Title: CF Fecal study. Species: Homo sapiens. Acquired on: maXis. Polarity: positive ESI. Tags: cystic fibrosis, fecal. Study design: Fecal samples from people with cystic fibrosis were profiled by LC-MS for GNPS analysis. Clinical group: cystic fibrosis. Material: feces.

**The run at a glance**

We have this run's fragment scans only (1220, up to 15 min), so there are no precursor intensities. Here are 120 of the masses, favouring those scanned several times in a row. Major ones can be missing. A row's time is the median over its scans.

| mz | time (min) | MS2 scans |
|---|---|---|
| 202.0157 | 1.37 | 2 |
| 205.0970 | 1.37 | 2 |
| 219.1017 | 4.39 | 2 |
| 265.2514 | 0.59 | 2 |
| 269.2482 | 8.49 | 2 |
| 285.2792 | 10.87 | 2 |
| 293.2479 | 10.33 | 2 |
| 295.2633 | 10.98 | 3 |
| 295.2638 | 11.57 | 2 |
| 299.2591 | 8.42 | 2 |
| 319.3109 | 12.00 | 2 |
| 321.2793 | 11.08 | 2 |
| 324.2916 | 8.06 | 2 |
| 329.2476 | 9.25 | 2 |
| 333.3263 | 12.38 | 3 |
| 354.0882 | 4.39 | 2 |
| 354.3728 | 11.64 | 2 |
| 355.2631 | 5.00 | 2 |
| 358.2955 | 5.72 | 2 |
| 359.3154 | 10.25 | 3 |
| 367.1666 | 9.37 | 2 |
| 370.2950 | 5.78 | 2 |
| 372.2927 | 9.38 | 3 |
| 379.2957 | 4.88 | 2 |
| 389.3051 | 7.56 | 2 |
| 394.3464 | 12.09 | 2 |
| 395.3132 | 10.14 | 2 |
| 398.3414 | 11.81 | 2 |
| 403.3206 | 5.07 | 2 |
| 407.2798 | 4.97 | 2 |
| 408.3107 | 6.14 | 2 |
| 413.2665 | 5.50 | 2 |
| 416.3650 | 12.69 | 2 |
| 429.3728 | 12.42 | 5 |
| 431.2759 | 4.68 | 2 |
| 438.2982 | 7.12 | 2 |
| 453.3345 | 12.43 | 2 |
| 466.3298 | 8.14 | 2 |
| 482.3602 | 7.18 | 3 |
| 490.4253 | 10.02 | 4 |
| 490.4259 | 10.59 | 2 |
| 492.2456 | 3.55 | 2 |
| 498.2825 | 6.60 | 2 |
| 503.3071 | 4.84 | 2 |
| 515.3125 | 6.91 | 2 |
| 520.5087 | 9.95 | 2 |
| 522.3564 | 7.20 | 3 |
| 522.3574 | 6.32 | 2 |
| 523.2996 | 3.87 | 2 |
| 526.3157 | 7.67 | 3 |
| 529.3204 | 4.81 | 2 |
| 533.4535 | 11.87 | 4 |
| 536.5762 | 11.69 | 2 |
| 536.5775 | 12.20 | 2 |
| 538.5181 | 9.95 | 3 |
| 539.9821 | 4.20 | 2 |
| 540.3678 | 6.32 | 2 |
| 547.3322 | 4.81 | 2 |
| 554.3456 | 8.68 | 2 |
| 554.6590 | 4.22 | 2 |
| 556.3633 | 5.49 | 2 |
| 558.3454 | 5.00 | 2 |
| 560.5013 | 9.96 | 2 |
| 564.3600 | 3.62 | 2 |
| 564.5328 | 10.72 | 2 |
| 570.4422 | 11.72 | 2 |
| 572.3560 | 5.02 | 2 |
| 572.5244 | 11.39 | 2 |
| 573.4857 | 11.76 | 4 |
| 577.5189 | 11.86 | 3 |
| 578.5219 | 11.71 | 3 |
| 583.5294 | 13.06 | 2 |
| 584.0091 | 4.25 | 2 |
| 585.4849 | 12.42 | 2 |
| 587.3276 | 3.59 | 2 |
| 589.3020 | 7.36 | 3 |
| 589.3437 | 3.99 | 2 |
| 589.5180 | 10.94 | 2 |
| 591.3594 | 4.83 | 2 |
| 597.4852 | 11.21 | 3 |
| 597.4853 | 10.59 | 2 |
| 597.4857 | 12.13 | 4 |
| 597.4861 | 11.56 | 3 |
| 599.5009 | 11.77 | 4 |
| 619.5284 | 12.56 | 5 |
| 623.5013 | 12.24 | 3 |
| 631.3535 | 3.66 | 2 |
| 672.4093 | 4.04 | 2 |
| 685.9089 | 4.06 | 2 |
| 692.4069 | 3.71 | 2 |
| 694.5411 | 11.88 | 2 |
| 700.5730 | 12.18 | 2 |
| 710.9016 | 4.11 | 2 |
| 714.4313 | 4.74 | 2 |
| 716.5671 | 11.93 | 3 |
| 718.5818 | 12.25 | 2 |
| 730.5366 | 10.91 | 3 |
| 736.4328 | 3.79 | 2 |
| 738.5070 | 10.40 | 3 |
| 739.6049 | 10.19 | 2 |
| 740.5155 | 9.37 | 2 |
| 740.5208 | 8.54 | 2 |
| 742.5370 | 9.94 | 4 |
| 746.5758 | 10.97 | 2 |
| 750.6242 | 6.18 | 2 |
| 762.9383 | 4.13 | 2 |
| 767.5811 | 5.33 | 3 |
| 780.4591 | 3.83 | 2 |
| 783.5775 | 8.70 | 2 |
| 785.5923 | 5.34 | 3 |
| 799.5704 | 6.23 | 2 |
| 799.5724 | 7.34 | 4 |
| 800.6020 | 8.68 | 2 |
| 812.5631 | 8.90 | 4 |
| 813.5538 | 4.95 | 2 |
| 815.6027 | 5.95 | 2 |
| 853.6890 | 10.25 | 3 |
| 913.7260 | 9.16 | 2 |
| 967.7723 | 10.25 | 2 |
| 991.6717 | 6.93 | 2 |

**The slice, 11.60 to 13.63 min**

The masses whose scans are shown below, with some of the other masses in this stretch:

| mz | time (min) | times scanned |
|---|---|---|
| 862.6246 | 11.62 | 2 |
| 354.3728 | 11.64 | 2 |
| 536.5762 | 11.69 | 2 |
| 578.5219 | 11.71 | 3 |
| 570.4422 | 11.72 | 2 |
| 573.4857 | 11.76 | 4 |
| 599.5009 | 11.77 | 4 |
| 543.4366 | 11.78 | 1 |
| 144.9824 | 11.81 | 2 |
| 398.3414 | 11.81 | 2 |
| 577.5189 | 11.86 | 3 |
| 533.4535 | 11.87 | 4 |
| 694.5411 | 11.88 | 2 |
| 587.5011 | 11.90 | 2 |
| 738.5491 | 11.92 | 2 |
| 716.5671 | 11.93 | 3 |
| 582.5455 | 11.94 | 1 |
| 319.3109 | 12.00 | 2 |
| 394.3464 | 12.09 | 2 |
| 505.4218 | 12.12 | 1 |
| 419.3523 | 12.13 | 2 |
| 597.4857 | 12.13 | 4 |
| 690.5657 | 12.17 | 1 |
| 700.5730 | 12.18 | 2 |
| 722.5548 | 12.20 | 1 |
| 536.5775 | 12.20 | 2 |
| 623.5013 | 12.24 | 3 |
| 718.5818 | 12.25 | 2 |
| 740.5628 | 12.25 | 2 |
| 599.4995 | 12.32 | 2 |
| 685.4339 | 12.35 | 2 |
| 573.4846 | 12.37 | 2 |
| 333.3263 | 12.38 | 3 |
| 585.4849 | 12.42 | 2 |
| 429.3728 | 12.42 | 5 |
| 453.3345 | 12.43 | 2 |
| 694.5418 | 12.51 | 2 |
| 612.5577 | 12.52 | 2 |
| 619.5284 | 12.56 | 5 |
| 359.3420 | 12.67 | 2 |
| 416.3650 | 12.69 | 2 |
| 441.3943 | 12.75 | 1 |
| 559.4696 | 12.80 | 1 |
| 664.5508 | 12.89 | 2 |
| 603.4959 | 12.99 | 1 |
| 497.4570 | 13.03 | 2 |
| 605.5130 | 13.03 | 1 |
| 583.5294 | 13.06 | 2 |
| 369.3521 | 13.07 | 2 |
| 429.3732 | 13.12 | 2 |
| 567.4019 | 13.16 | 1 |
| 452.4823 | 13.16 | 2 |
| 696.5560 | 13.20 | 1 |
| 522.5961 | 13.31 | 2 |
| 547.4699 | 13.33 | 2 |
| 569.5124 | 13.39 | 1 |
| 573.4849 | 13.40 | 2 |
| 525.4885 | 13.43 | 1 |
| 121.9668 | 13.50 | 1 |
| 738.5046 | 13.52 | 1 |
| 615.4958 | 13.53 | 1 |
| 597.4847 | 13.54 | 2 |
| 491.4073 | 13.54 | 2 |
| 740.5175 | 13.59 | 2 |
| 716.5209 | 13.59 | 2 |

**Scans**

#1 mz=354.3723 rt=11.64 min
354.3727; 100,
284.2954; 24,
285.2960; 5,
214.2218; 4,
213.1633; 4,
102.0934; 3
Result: [M+H]+ of C23H47NO; probably amylamine-C18:0, CCCCCCCCCCCCCCCCCC(=O)NCCCCC or a near isomer. Likely class: Fatty Acyls.
Ranked candidates for C23H47NO [M+H]+: amylamine-C18:0, CCCCCCCCCCCCCCCCCC(=O)NCCCCC (24%) | N-(3-methylbutyl)octadecanamide, CCCCCCCCCCCCCCCCCC(=O)NCCC(C)C (9%) | N-pentan-3-yloctadecanamide, CCCCCCCCCCCCCCCCCC(=O)NC(CC)CC (3%) | something else (64%)
Assigned peaks: 284.2954: C18H38NO+ | 354.3727: C23H48NO+ (precursor)

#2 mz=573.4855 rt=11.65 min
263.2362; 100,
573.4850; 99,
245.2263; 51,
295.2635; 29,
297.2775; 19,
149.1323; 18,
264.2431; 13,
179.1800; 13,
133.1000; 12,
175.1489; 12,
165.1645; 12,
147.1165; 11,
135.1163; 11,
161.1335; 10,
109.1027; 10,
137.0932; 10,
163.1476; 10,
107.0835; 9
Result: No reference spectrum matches. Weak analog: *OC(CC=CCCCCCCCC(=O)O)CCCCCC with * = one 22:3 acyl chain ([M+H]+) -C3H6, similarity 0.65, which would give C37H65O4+. No confident formula. Small ions: 165.1645 C12H21+, 163.1476 C12H19+, 161.1335 C12H17+, 149.1323 C11H17+, 147.1165 C11H15+, 135.1163 C10H15+.

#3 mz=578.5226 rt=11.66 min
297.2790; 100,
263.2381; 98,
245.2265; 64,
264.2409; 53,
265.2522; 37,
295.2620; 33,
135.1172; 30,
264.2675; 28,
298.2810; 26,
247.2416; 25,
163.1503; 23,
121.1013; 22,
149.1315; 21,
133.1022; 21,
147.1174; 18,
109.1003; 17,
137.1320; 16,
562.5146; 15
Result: Composition C37H69O4+; not identified further. Likely class: Fatty Acyls. The selected precursor is its M+1 isotope peak.

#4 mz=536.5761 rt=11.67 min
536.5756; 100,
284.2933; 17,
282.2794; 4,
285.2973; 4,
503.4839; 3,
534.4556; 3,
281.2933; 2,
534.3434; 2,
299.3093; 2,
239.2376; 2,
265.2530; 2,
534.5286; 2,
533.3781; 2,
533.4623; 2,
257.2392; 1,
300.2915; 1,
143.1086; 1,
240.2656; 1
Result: Tentative composition C36H74NO+.
Ranked candidates for C36H73NO [M+H]+: N-octadecyloctadecanamide, CCCCCCCCCCCCCCCCCCNC(=O)CCCCCCCCCCCCCCCCC (29%) | N-octadecan-3-yloctadecanamide, CCCCCCCCCCCCCCCCCC(=O)NC(CC)CCCCCCCCCCCCCCC (9%) | 16-methyl-N-(16-methylheptadecyl)heptadecanamide, CC(C)CCCCCCCCCCCCCCCNC(=O)CCCCCCCCCCCCCCC(C)C (7%) | something else (55%)
Assigned peaks: 239.2376: C16H31O+ | 265.2530: C18H33O+ | 282.2794: C18H36NO+ | 284.2933: C18H38NO+ | 536.5756: C36H74NO+ (precursor)

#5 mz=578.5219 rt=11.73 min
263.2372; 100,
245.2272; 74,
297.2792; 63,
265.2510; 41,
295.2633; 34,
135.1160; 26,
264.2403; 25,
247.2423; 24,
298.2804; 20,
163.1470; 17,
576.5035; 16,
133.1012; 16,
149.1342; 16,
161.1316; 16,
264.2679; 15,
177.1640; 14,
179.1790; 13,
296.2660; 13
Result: Tentative composition C37H69O4+. The selected precursor is its M+1 isotope peak.

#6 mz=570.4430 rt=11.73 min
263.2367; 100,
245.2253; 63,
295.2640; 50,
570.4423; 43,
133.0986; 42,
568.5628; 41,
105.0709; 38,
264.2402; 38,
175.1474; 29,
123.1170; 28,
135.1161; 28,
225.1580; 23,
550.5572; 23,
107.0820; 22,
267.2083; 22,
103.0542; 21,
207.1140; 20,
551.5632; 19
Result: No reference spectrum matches. No confident formula. Small ions: 135.1161 C10H15+, 123.1170 C9H15+, 103.0542 C8H7+.

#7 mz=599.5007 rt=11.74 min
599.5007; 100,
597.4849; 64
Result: Ion C37H68NaO4+, likely [M+Na]+ of C37H68O4; structure open.

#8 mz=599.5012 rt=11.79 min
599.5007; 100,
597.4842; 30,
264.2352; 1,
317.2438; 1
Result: Ion C37H68NaO4+, likely [M+Na]+ of C37H68O4; structure open.

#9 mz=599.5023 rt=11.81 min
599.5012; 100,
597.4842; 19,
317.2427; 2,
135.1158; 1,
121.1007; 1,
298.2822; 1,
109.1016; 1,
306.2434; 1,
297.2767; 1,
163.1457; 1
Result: Ion C37H68NaO4+, likely [M+Na]+ of C37H68O4; structure open.

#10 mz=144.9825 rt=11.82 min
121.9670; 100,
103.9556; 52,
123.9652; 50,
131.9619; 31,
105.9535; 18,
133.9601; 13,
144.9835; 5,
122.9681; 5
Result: Reads as inorganic or metal-containing ion.

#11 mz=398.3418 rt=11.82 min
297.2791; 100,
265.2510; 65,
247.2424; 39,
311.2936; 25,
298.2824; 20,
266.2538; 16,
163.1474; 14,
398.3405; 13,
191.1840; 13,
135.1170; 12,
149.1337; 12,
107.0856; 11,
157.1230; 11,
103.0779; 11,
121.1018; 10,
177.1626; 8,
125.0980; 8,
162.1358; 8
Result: Tentative composition C27H44NO+. This scan alone may not settle the call. Some main peaks are unassigned, so the spectrum may be mixed.

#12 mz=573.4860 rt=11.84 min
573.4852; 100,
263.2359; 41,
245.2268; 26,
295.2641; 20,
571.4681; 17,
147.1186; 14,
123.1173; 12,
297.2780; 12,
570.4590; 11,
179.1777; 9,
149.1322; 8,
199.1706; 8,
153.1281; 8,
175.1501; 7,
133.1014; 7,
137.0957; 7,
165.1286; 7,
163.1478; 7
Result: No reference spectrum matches. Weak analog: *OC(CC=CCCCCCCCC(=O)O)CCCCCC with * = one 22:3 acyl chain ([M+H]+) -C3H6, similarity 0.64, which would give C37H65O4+. No confident formula. Small ions: 163.1478 C12H19+, 153.1281 C10H17O+, 149.1322 C11H17+, 133.1014 C10H13+, 123.1173 C9H15+.

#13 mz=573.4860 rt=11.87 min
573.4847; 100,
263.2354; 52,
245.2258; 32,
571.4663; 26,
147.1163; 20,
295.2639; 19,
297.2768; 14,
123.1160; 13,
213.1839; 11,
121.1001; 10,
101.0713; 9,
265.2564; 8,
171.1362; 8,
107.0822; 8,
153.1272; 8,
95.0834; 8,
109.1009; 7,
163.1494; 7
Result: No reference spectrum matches. Formula candidates: C32H65N2O6+ 0.13. Small ions: 147.1163 C11H15+, 123.1160 C9H15+, 109.1009 C8H13+, 101.0713 C4H9N2O+.

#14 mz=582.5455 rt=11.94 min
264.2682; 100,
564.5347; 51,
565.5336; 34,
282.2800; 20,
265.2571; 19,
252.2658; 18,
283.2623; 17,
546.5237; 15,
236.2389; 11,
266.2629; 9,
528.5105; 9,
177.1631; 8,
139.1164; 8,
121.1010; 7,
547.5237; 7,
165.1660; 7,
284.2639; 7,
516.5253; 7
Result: Ion C36H72NO4+, likely [M+H]+ of C36H71NO4; structure open.
Assigned peaks: 121.1010: C9H13+ | 177.1631: C13H21+ | 264.2682: C18H34N+ | 282.2800: C18H36NO+ | 283.2623: C18H35O2+ | 546.5237: C36H68NO2+ | 564.5347: C36H70NO3+

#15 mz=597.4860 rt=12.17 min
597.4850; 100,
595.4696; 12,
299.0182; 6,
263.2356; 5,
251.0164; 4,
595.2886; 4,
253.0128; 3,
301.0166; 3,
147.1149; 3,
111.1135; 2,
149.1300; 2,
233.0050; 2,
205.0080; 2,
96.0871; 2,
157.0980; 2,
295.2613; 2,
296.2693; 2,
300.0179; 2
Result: Tentative composition C37H66NaO4+.

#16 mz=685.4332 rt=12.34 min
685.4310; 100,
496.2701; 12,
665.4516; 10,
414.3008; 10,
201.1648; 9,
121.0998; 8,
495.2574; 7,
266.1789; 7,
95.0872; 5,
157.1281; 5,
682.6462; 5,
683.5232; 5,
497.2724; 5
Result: [M+Na]+ of C42H63O4P; a weak lead is Tris(2,4-di-tert-butylphenyl)phosphate, CC(C)(C)c1ccc(OP(=O)(Oc2ccc(C(C)(C)C)cc2C(C)(C)C)Oc2ccc(C(C)(C)C)cc2C(C)(C)C)c(C(C)(C)C)c1 or something close to it. This ion alone may not settle the call.
Assigned peaks: 201.1648: C15H21+ | 496.2701: C28H42NaO4P+• | 685.4310: C42H63NaO4P+ (precursor)

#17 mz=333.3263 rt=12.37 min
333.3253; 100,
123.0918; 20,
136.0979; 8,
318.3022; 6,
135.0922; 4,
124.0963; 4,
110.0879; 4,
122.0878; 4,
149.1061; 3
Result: Tentative composition C22H41N2+. This scan alone may not settle the call.
Ranked candidates for C22H40N2 [M+H]+: 2,6-dimethyl-N-pentadecylpyridin-4-amine, CCCCCCCCCCCCCCCNc1cc(C)nc(C)c1 (9%) | 2-(4-butyl-3-propyloctyl)-5-propylpyrimidine, CCCCC(CCCC)C(CCC)CCc1ncc(CCC)cn1 (4%) | something else (87%)
Assigned peaks: 123.0918: C7H11N2+ | 135.0922: C8H11N2+ | 318.3022: C21H38N2+• | 333.3253: C22H41N2+ (precursor)

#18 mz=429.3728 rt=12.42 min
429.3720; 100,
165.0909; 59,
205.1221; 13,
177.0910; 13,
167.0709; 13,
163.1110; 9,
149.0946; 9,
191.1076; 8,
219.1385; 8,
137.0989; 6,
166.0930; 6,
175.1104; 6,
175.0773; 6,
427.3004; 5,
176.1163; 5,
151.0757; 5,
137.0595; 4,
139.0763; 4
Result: Tentative composition C29H49O2+.
Assigned peaks: 137.0595: C8H9O2+ | 139.0763: C8H11O2+ | 151.0757: C9H11O2+ | 163.1110: C11H15O+ | 165.0909: C10H13O2+ | 177.0910: C11H13O2+ | 191.1076: C12H15O2+ | 205.1221: C13H17O2+ | 219.1385: C14H19O2+ | 429.3720: C29H49O2+ (precursor)

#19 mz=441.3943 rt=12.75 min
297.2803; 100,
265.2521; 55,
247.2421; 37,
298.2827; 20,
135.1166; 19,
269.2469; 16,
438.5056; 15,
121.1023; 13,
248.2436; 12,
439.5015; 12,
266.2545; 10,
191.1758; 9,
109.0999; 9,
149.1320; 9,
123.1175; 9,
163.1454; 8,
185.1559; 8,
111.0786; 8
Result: Ion C27H53O4+, likely [M+H]+ of C27H52O4; structure open. Likely class: Fatty Acyls.
Assigned peaks: 123.1175: C9H15+ | 135.1166: C10H15+ | 149.1320: C11H17+ | 265.2521: C18H33O+ | 269.2469: C17H33O2+ | 297.2803: C19H37O2+

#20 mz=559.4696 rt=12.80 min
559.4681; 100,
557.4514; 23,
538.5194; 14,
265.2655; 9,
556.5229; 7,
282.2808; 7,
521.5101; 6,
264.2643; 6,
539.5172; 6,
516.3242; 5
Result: Composition C34H64NaO4+; not identified further. This ion alone may not settle the call.

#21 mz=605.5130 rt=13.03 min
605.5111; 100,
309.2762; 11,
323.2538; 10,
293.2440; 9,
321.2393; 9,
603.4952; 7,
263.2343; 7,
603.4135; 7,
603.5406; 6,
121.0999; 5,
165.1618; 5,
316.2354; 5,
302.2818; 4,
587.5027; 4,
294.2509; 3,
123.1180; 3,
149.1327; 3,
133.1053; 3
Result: Ion C36H70NaO5+, likely [M+Na]+ of C36H70O5; structure open. Likely class: Fatty Acyls. This ion alone may not settle the call.
Assigned peaks: 149.1327: C11H17+ | 263.2343: C16H32NaO+ | 293.2440: C17H34NaO2+ | 309.2762: C18H38NaO2+ | 321.2393: C18H34NaO3+ | 323.2538: C18H36NaO3+ | 587.5027: C36H68NaO4+ | 605.5111: C36H70NaO5+ (precursor)

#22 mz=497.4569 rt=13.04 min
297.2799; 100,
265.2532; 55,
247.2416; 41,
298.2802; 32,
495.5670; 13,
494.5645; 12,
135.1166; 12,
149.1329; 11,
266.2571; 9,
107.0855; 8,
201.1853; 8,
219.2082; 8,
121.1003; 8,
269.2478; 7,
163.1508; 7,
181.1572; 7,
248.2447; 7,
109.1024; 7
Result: Composition C31H61O4+; not identified further. Likely class: Fatty Acyls.
Assigned peaks: 107.0855: C8H11+ | 121.1003: C9H13+ | 135.1166: C10H15+ | 149.1329: C11H17+ | 201.1853: C12H25O2+ | 247.2416: C18H31+ | 265.2532: C18H33O+ | 269.2478: C17H33O2+ | 297.2799: C19H37O2+

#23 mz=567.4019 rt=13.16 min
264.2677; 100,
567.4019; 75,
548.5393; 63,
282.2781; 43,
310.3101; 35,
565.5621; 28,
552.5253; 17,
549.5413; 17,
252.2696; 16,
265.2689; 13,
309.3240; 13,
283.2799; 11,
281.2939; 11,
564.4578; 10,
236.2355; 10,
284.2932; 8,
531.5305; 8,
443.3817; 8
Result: Tentative composition C36H55O5+. This spectrum alone may not be enough to confirm it. Some main peaks are unassigned, so the spectrum may be mixed.

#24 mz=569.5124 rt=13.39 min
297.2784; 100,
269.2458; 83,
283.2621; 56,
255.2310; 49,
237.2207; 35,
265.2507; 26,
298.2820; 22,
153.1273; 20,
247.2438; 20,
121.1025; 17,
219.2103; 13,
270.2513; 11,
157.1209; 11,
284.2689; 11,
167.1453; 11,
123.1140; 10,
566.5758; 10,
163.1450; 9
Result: Ion C35H69O5+, likely [M+H]+ of C35H68O5; structure open. Likely class: Fatty Acyls.
Assigned peaks: 153.1273: C10H17O+ | 219.2103: C16H27+ | 237.2207: C16H29O+ | 255.2310: C16H31O2+ | 269.2458: C17H33O2+ | 283.2621: C18H35O2+ | 297.2784: C19H37O2+

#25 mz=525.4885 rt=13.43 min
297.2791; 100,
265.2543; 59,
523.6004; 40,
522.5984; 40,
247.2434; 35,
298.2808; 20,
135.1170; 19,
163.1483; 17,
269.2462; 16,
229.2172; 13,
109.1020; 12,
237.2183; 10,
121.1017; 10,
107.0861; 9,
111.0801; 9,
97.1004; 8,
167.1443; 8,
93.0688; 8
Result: Composition C33H65O4+; not identified further.
Assigned peaks: 93.0688: C7H9+ | 97.1004: C7H13+ | 107.0861: C8H11+ | 109.1020: C8H13+ | 111.0801: C7H11O+ | 121.1017: C9H13+ | 135.1170: C10H15+ | 163.1483: C12H19+ | 229.2172: C14H29O2+ | 247.2434: C18H31+ | 269.2462: C17H33O2+ | 297.2791: C19H37O2+

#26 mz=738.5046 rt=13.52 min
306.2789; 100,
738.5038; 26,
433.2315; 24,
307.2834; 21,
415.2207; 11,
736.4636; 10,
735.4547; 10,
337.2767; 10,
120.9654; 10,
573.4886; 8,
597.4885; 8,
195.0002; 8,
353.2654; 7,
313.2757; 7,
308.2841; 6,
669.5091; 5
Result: [M+Na]+ of C39H74NO8P; a weak lead is LNAPE 16:0/N-18:2, CCCCCC=CCC=CCCCCCCCC(=O)NCCOP(=O)(O)OCC(O)COC(=O)CCCCCCCCCCCCCCC or something close to it. Likely class: Glycerophospholipids. This ion alone may not settle the call.
Assigned peaks: 306.2789: C20H36NO+ | 353.2654: C19H38NaO4+ | 415.2207: C19H37NaO6P+ | 433.2315: C19H39NaO7P+ | 738.5038: C39H74NNaO8P+ (precursor)

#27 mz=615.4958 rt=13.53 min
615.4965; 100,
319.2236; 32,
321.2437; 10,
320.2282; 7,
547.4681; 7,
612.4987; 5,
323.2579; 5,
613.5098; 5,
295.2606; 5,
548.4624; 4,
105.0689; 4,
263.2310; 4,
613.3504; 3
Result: Tentative composition C37H68NaO5+. This scan alone may not settle the call.
Assigned peaks: 105.0689: C8H9+ | 295.2606: C17H36NaO2+ | 319.2236: C18H32NaO3+ | 321.2437: C20H33O3+ | 323.2579: C20H35O3+ | 547.4681: C33H64NaO4+ | 615.4965: C37H68NaO5+ (precursor)

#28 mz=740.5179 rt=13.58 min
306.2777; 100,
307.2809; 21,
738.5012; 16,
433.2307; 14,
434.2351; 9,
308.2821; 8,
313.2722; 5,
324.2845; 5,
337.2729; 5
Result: [M+H]+ of C41H74NO8P; a weak lead is LNAPE 18:2/N-18:2, CCCCCC=CCC=CCCCCCCCC(=O)NCCOP(=O)(O)OCC(O)COC(=O)CCCCCCCC=CCC=CCCCCC or something close to it.
Ranked candidates for C41H74NO8P [M+H]+: LNAPE 18:2/N-18:2, CCCCCC=CCC=CCCCCCCCC(=O)NCCOP(=O)(O)OCC(O)COC(=O)CCCCCCCC=CCC=CCCCCC (33%) | something else (67%)
Assigned peaks: 306.2777: C20H36NO+ | 313.2722: C19H37O3+ | 337.2729: C21H37O3+

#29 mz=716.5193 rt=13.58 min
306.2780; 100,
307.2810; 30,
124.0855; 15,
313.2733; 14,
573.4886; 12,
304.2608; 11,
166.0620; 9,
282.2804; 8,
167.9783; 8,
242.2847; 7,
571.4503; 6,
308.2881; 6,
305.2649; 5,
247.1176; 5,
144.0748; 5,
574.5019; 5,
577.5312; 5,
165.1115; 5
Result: Comes out with scan 26, and together they fit one molecule, C39H74NO8P, as [M+Na]+ there and [M+H]+ here. [M+H]+ of C39H74NO8P: LNAPE 16:0/N-18:2, CCCCCC=CCC=CCCCCCCCC(=O)NCCOP(=O)(O)OCC(O)COC(=O)CCCCCCCCCCCCCCC, or an isomer much like it. Likely class: Glycerophospholipids.
Ranked candidates for C39H74NO8P [M+H]+: LNAPE 16:0/N-18:2, CCCCCC=CCC=CCCCCCCCC(=O)NCCOP(=O)(O)OCC(O)COC(=O)CCCCCCCCCCCCCCC (39%) | CCCCCC=CCC=CCCCCCCCC(=O)NCCOP(=O)(O)OCC(COCCCCCCCCCCCCCC)OC(C)=O (7%) | CCCCCC=CCC=CCCCCCCCC(=O)NCCOP(=O)(O)OCC(COCCCCCCCCCCC(C)C)OC(=O)CC (5%) | something else (49%)
Assigned peaks: 165.1115: C7H17O4+ | 166.0620: C5H13NO3P+ | 242.2847: C16H36N+ | 282.2804: C18H36NO+ | 306.2780: C20H36NO+ | 313.2733: C19H37O3+ | 571.4503: C33H64O5P+ | 573.4886: C37H65O4+

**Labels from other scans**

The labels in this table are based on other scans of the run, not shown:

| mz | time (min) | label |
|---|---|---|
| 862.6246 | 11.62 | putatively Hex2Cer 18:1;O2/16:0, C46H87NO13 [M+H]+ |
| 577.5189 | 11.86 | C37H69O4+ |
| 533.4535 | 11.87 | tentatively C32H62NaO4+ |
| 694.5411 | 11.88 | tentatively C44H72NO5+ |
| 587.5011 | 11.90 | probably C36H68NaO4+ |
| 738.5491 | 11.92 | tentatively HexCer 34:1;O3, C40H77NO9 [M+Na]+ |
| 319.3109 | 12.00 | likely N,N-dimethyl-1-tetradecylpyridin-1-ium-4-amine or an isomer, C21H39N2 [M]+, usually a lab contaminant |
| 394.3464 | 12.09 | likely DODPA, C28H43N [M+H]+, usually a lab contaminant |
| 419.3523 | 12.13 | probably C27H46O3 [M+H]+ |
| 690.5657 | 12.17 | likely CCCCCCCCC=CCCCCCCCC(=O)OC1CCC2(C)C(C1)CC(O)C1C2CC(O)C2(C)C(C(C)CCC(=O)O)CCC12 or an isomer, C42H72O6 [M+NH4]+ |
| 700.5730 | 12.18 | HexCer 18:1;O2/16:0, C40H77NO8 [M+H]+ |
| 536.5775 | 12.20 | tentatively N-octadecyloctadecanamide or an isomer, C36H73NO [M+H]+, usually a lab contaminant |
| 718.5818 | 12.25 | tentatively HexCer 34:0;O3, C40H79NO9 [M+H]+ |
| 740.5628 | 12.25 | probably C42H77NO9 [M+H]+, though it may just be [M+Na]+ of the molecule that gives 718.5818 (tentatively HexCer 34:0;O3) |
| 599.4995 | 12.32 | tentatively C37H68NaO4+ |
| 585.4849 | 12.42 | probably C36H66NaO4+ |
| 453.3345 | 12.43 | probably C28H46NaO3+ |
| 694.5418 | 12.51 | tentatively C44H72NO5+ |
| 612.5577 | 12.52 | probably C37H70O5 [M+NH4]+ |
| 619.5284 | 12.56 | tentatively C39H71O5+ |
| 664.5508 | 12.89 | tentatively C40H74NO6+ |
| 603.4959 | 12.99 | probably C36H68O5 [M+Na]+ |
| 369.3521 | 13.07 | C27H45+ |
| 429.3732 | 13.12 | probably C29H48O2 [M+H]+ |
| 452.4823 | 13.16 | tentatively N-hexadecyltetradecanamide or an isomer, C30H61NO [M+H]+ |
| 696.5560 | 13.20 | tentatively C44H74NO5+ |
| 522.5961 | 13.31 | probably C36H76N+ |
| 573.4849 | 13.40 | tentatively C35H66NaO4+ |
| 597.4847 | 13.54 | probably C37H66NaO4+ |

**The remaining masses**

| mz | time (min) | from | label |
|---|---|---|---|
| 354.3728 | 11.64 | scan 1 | likely amylamine-C18:0 or an isomer, C23H47NO [M+H]+ |
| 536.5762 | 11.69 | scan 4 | tentatively C36H74NO+ |
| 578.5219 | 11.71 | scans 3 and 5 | perhaps an isotope peak of C37H69O4+ |
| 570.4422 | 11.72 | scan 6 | no label |
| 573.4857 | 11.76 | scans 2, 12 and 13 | no label |
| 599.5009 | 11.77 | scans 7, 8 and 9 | probably C37H68O4 [M+Na]+ |
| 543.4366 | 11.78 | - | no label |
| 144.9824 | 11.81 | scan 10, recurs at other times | probably an inorganic or metal-containing ion (perhaps background, or a peak's tail) |
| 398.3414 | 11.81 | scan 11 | tentatively C27H44NO+ (the spectrum may be mixed) |
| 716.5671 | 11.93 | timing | probably [M+H]+ of the molecule that gives 738.5491 (tentatively HexCer 34:1;O3) |
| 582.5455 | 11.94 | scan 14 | probably C36H71NO4 [M+H]+ |
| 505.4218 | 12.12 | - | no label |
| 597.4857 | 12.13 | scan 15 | tentatively C37H66NaO4+ |
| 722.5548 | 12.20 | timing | probably [M+Na]+ of the molecule that gives 700.5730 (HexCer 18:1;O2/16:0) |
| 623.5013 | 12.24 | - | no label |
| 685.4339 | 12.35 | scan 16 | tentatively Tris(2,4-di-tert-butylphenyl)phosphate or an isomer, C42H63O4P [M+Na]+, usually a lab contaminant |
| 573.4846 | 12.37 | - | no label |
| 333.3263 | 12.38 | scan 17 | tentatively C22H41N2+ |
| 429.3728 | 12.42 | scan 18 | tentatively C29H49O2+ |
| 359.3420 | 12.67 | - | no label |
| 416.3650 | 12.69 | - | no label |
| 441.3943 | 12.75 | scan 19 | probably C27H52O4 [M+H]+ |
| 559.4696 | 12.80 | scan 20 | probably C34H64NaO4+ |
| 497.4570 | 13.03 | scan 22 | C31H61O4+ |
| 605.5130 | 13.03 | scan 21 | probably C36H70O5 [M+Na]+ |
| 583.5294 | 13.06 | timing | probably [M+H]+ of the molecule that gives 605.5130 (C36H70O5) |
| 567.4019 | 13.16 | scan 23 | tentatively C36H55O5+ (the spectrum may be mixed) |
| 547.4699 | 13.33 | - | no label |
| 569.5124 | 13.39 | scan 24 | probably C35H68O5 [M+H]+ |
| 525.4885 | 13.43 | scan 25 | C33H65O4+ |
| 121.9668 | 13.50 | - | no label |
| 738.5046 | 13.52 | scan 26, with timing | probably [M+Na]+ of the molecule that gives 716.5209 (LNAPE 16:0/N-18:2 or an isomer) |
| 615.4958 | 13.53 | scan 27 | tentatively C37H68NaO5+ |
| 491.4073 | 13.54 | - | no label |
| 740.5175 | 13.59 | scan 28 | tentatively LNAPE 18:2/N-18:2 or an isomer, C41H74NO8P [M+H]+ |
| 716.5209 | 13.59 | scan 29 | LNAPE 16:0/N-18:2 or an isomer, C39H74NO8P [M+H]+ |

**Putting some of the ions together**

- At 11.92 min, 2 masses probably come from one molecule, tentatively HexCer 34:1;O3 (C40H77NO9): 738.5491 [M+Na]+ and 716.5671 [M+H]+.
- At 12.18 min, 2 masses probably come from one molecule, HexCer 18:1;O2/16:0 (C40H77NO8): 700.5730 [M+H]+ and 722.5548 [M+Na]+.
- At 13.03 min, 2 masses probably come from one molecule, C36H70O5: 605.5130 [M+Na]+ and 583.5294 [M+H]+.
- At 13.59 min, 2 masses probably come from one molecule, LNAPE 16:0/N-18:2 or an isomer (C39H74NO8P): 716.5209 [M+H]+ and 738.5046 [M+Na]+.